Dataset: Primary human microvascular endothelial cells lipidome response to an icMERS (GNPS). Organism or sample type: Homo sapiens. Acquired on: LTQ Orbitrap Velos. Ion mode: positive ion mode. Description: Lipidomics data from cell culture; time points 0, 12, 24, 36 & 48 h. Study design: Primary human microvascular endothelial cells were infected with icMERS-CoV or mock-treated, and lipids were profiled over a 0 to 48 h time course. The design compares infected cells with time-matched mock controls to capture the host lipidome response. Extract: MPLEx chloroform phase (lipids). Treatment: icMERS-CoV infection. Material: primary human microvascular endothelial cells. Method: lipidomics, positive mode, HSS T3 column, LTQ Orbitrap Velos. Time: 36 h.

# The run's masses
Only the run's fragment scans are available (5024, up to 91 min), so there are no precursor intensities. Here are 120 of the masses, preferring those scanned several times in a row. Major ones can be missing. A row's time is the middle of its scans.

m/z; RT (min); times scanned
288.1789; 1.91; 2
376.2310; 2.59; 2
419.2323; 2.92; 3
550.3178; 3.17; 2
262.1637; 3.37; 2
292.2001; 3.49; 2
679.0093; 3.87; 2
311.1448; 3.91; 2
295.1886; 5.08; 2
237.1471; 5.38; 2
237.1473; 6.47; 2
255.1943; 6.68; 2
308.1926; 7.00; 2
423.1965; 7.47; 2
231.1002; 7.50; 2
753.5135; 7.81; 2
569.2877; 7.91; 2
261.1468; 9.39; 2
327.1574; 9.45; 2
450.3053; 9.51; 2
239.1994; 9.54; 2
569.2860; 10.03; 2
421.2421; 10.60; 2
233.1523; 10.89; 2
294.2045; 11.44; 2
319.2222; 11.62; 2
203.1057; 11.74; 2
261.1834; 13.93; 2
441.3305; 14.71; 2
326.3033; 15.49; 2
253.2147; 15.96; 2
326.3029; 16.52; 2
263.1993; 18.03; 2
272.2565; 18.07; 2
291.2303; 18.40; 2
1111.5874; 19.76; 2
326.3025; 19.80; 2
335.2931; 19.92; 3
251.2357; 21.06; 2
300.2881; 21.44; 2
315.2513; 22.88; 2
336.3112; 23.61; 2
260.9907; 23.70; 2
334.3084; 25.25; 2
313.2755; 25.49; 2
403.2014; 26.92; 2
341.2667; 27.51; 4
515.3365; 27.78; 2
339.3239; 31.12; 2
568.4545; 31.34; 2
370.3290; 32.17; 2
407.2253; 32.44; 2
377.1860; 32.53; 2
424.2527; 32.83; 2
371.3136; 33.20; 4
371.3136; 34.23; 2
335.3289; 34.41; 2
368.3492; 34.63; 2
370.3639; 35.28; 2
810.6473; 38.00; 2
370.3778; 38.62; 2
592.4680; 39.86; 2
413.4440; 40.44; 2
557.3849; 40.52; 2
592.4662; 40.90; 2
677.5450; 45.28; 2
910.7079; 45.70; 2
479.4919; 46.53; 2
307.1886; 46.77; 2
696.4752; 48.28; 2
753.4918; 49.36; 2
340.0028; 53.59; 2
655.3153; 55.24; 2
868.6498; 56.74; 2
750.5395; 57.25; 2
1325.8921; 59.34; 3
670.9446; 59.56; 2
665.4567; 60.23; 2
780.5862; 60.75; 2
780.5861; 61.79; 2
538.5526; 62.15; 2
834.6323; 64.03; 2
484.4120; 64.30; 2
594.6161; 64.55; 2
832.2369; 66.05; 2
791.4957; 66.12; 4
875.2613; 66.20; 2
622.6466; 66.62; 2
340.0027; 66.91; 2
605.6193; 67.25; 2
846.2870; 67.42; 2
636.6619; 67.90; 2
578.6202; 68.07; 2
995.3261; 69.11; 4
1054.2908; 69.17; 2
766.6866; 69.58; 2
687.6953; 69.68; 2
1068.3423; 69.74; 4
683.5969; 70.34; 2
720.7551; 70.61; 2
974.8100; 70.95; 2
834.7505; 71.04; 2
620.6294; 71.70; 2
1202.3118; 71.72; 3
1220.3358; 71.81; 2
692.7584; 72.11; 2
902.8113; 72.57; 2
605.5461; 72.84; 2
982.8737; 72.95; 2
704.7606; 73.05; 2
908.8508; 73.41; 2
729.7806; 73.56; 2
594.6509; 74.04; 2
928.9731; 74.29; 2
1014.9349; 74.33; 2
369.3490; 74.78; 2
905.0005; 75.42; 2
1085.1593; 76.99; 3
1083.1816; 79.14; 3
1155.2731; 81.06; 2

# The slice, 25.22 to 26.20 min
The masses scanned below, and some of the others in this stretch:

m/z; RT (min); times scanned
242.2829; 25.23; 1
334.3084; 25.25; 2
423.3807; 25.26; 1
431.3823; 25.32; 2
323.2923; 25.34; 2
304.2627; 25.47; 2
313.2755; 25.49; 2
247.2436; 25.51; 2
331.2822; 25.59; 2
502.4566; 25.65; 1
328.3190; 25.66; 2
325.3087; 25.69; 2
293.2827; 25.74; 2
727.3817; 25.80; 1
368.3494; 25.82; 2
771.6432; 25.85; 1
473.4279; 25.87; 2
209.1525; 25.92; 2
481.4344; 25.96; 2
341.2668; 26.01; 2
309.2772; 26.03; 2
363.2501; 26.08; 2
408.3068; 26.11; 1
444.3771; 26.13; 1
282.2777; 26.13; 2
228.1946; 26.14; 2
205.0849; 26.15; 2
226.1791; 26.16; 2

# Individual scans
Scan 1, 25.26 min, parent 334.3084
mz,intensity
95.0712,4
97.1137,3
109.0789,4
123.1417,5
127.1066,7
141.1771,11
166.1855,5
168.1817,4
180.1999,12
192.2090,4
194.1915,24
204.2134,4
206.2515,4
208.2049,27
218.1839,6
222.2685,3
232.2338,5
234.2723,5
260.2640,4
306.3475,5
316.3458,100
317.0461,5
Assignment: Tentative composition C22H40NO+. Much of the strong signal is not assigned to this ion.

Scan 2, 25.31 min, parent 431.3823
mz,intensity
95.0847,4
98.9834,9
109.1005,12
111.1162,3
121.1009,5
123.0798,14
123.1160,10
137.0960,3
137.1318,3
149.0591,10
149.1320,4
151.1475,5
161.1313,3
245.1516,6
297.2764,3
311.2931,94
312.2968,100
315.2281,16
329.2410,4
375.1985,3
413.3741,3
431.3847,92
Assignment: By mass alone: 123.1160 C9H15+, 123.0798 C8H11O+, 109.1005 C8H13+.

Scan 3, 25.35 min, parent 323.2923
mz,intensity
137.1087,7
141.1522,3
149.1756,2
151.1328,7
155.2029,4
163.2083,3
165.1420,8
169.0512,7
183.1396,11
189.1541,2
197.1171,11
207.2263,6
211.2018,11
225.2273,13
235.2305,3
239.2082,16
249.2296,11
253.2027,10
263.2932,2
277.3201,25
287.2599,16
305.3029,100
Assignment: Ion formula C21H39O2+; adduct and structure open. A better scan would help confirm this. Much of the strong signal is not assigned to this ion.

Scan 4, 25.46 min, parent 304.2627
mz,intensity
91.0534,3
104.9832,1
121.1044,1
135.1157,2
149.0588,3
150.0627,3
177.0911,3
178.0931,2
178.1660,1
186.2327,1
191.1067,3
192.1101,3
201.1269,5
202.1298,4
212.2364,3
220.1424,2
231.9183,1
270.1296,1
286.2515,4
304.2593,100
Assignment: Precursor loses H2O to 286.2515. By mass alone: 135.1157 C10H15+, 91.0534 C7H7+. Possible markers: 91.0534 (benzyl or tropylium).

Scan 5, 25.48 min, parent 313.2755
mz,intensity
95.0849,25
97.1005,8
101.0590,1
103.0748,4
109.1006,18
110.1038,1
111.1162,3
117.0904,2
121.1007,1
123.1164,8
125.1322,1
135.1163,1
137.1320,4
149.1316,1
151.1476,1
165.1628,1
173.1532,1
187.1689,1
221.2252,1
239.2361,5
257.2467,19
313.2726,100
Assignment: By mass alone: 111.1162 C8H15+, 109.1006 C8H13+, 103.0748 C5H11O2+, 97.1005 C7H13+, 95.0849 C7H11+.

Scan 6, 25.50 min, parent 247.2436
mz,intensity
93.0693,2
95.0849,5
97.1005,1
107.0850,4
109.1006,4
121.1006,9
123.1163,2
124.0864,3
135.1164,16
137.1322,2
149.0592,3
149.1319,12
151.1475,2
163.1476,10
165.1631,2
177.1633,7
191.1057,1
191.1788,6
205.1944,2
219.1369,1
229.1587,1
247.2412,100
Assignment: By mass alone: 137.1322 C10H17+, 135.1164 C10H15+.

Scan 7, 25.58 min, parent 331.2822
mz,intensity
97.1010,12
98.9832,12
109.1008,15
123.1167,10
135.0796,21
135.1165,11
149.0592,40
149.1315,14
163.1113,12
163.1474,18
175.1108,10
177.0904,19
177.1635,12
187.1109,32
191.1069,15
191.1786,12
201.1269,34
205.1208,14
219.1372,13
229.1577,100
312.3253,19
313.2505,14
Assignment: Likely formula C19H38O4 ([M+H]+, ion C19H39O4+).

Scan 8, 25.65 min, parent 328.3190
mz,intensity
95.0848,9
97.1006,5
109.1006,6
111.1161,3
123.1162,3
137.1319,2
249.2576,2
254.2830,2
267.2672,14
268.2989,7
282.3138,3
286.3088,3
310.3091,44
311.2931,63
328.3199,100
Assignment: Precursor loses NH3 to 311.2931, H2O to 310.3091, C2H4O2 to 268.2989. [M+H]+ of C20H41NO2; a weak lead is NAE 18:0, CCCCCCCCCCCCCCCCCC(=O)NCCO or something close to it. Estimated probability 0.70. Likely class: Organonitrogen compounds.

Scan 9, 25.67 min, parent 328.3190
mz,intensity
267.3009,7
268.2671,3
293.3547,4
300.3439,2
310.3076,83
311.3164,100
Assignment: Ion formula C20H42NO2+; adduct and structure open. Estimated probability 0.99.
Candidates for C20H41NO2 [M+H]+, with the chance of each: N,N-Dimethylsphingosine, CCCCCCCCCCCCCC=CC(O)C(CO)N(C)C 0.20; 6-(tetradecylamino)hexanoic acid, CCCCCCCCCCCCCCNCCCCCC(=O)O 0.09; NAE 18:0, CCCCCCCCCCCCCCCCCC(=O)NCCO 0.09; something else 0.62

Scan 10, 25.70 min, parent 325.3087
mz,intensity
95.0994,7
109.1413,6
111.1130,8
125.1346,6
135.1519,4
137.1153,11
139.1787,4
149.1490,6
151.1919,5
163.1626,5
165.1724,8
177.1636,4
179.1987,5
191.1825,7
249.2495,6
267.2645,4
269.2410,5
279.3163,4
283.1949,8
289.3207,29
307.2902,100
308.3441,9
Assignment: Ion formula C21H41O2+; adduct and structure open. A better scan would help confirm this. Much of the strong signal is not assigned to this ion.

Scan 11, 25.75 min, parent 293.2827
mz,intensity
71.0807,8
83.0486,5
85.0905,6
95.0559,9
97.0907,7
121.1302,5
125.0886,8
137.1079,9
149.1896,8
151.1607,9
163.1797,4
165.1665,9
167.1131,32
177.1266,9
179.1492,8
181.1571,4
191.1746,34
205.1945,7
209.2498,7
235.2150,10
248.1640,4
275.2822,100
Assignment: Ion formula C20H37O+; adduct and structure open. A better scan would help confirm this. Much of the strong signal is not assigned to this ion.

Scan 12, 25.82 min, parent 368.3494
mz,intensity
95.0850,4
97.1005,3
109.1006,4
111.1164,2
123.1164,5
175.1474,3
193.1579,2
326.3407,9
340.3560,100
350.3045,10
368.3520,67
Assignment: Precursor loses CO to 340.3560. Tentative composition C23H46NO2+. Estimated probability 0.81.

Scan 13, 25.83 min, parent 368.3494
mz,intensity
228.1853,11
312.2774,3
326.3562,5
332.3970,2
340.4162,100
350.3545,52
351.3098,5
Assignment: Tentative composition C23H46NO2+. A better scan would help confirm this. Much of the strong signal is not assigned to this ion.

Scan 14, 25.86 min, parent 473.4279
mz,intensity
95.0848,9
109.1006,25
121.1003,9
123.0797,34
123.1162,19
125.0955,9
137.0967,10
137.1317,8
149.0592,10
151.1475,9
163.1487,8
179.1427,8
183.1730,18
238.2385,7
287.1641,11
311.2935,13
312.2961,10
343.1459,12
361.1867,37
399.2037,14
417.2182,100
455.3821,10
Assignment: By mass alone: 151.1475 C11H19+, 123.1162 C9H15+, 123.0797 C8H11O+, 121.1003 C9H13+, 109.1006 C8H13+.

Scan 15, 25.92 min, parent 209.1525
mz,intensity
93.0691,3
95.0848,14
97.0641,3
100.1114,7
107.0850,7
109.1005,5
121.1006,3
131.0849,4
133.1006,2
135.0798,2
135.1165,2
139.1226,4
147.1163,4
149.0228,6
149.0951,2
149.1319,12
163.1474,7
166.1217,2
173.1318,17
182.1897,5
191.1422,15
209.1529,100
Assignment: Precursor loses H2O to 191.1422, 2 H2O to 173.1318, CH2O2 to 163.1474, C2H4O2 to 149.1319. Likely formula C13H20O2 ([M+H]+, ion C13H21O2+). Estimated probability 0.75.

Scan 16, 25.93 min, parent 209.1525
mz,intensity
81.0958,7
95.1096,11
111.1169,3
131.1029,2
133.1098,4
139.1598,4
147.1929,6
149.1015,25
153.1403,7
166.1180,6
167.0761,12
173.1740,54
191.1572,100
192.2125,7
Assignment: Ion formula C13H21O2+; adduct and structure open. A better scan would help confirm this. Much of the strong signal is not assigned to this ion.

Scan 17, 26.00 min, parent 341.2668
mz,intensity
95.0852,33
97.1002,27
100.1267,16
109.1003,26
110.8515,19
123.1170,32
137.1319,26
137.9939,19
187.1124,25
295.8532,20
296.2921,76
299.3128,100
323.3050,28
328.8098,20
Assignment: Ion formula C20H37O4+; adduct and structure open. Another ion of the same compound would help confirm this.

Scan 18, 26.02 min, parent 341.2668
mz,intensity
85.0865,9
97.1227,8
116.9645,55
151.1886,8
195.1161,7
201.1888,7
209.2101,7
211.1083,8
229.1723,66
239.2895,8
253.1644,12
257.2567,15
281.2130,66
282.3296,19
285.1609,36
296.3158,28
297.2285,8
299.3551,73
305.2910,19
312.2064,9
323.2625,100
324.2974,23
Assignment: Ion formula C20H37O4+; adduct and structure open. Another ion of the same compound would help confirm this.

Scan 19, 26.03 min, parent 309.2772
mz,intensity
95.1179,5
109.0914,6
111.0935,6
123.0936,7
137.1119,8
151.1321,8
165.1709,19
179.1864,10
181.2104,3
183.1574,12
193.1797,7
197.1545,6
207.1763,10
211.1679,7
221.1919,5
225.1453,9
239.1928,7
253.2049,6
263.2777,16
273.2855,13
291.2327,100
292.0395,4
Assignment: Ion formula C20H37O2+; adduct and structure open. A better scan would help confirm this. Much of the strong signal is not assigned to this ion.

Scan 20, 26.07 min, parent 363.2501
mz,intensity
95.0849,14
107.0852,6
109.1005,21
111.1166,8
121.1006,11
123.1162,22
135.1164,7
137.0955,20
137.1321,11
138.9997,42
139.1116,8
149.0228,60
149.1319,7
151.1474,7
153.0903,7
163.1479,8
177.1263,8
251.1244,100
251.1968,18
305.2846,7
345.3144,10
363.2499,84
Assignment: Tentative composition C20H36NaO4+. The call may need more than this one scan. Estimated probability 0.63.
Candidates for C20H36O4 [M+Na]+, with the chance of each: 12-acetyloxyoctadec-9-enoic acid, CCCCCCC(CC=CCCCCCCCC(=O)O)OC(C)=O 0.06; 8-acetyloxyoctadec-9-enoic acid, CCCCCCCCC=CC(CCCCCCC(=O)O)OC(C)=O 0.04; something else 0.90

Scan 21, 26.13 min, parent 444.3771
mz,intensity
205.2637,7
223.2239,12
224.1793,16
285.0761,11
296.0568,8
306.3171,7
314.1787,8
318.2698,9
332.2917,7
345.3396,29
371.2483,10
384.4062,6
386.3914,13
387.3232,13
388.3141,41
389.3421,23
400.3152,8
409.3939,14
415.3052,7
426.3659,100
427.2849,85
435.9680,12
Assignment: Precursor loses H2O to 426.3659, C4H8 to 388.3141. Tentative composition C24H50N3O4+.

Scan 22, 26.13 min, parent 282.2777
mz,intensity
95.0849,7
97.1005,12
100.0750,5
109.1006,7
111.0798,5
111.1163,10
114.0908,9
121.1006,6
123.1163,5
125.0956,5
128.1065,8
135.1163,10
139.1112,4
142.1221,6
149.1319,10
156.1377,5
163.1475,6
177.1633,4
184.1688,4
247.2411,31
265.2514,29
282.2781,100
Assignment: Precursor loses NH3 to 265.2514, H2O + NH3 to 247.2411. A weak lead: FA 18:1 amide, C18H35NO, [M+H]+. Estimated probability 0.53.

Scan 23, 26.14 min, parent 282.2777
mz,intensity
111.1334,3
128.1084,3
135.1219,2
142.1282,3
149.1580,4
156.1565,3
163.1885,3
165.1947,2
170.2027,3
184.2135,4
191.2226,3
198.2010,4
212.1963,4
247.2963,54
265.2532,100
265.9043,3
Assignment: Tentative composition C18H36NO+.

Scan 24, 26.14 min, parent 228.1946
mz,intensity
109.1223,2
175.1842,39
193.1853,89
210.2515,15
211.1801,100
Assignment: Ion formula C13H26NO2+; adduct and structure open. A better scan would help confirm this. Much of the strong signal is not assigned to this ion.

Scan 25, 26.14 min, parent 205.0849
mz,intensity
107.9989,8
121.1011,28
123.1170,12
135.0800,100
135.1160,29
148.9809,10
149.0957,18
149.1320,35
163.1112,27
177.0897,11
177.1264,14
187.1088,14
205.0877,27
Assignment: Precursor loses CO to 177.0897. Tentative composition C12H13O3+. Estimated probability 0.71.

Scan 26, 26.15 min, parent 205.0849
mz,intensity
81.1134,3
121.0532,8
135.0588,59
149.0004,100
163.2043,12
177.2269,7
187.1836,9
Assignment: Tentative composition C12H13O3+. A better scan would help confirm this. Much of the strong signal is not assigned to this ion.

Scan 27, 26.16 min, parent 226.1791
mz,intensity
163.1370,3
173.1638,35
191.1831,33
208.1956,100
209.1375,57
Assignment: Tentative composition C13H24NO2+. A better scan would help confirm this. Much of the strong signal is not assigned to this ion.

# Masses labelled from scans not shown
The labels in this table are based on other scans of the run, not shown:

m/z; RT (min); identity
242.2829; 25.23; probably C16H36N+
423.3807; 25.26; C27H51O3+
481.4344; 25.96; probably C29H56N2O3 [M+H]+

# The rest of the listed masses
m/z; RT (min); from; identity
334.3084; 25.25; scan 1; tentatively C22H40NO+ (the spectrum may be mixed)
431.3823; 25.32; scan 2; unknown
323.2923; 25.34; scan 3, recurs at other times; probably C21H39O2+ (the spectrum may be mixed) (perhaps background, or a peak's tail)
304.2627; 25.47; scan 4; unknown
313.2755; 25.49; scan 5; unknown
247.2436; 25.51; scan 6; unknown
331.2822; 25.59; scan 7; probably C19H38O4 [M+H]+
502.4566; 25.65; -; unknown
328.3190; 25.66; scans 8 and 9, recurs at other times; tentatively NAE 18:0 or an isomer, C20H41NO2 [M+H]+ (perhaps background, or a peak's tail)
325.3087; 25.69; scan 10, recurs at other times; probably C21H41O2+ (the spectrum may be mixed) (perhaps background, or a peak's tail)
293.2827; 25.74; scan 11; probably C20H37O+ (the spectrum may be mixed)
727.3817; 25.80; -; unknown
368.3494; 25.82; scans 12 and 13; tentatively C23H46NO2+
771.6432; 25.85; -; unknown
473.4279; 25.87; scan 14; unknown
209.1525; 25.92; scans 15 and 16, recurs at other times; probably C13H20O2 [M+H]+ (perhaps background, or a peak's tail)
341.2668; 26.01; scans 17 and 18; probably C20H37O4+
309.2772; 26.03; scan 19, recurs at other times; probably C20H37O2+ (the spectrum may be mixed) (perhaps background, or a peak's tail)
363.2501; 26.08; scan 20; tentatively C20H36NaO4+
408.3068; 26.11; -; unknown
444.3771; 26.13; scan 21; tentatively C24H50N3O4+
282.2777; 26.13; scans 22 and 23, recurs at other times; tentatively FA 18:1 amide, C18H35NO [M+H]+, usually a lab contaminant (perhaps background, or a peak's tail)
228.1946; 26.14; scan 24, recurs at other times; probably C13H26NO2+ (the spectrum may be mixed) (perhaps background, or a peak's tail)
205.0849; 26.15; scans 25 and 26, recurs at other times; tentatively C12H13O3+ (perhaps background, or a peak's tail)
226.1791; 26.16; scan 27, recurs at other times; tentatively C13H24NO2+ (the spectrum may be mixed) (perhaps background, or a peak's tail)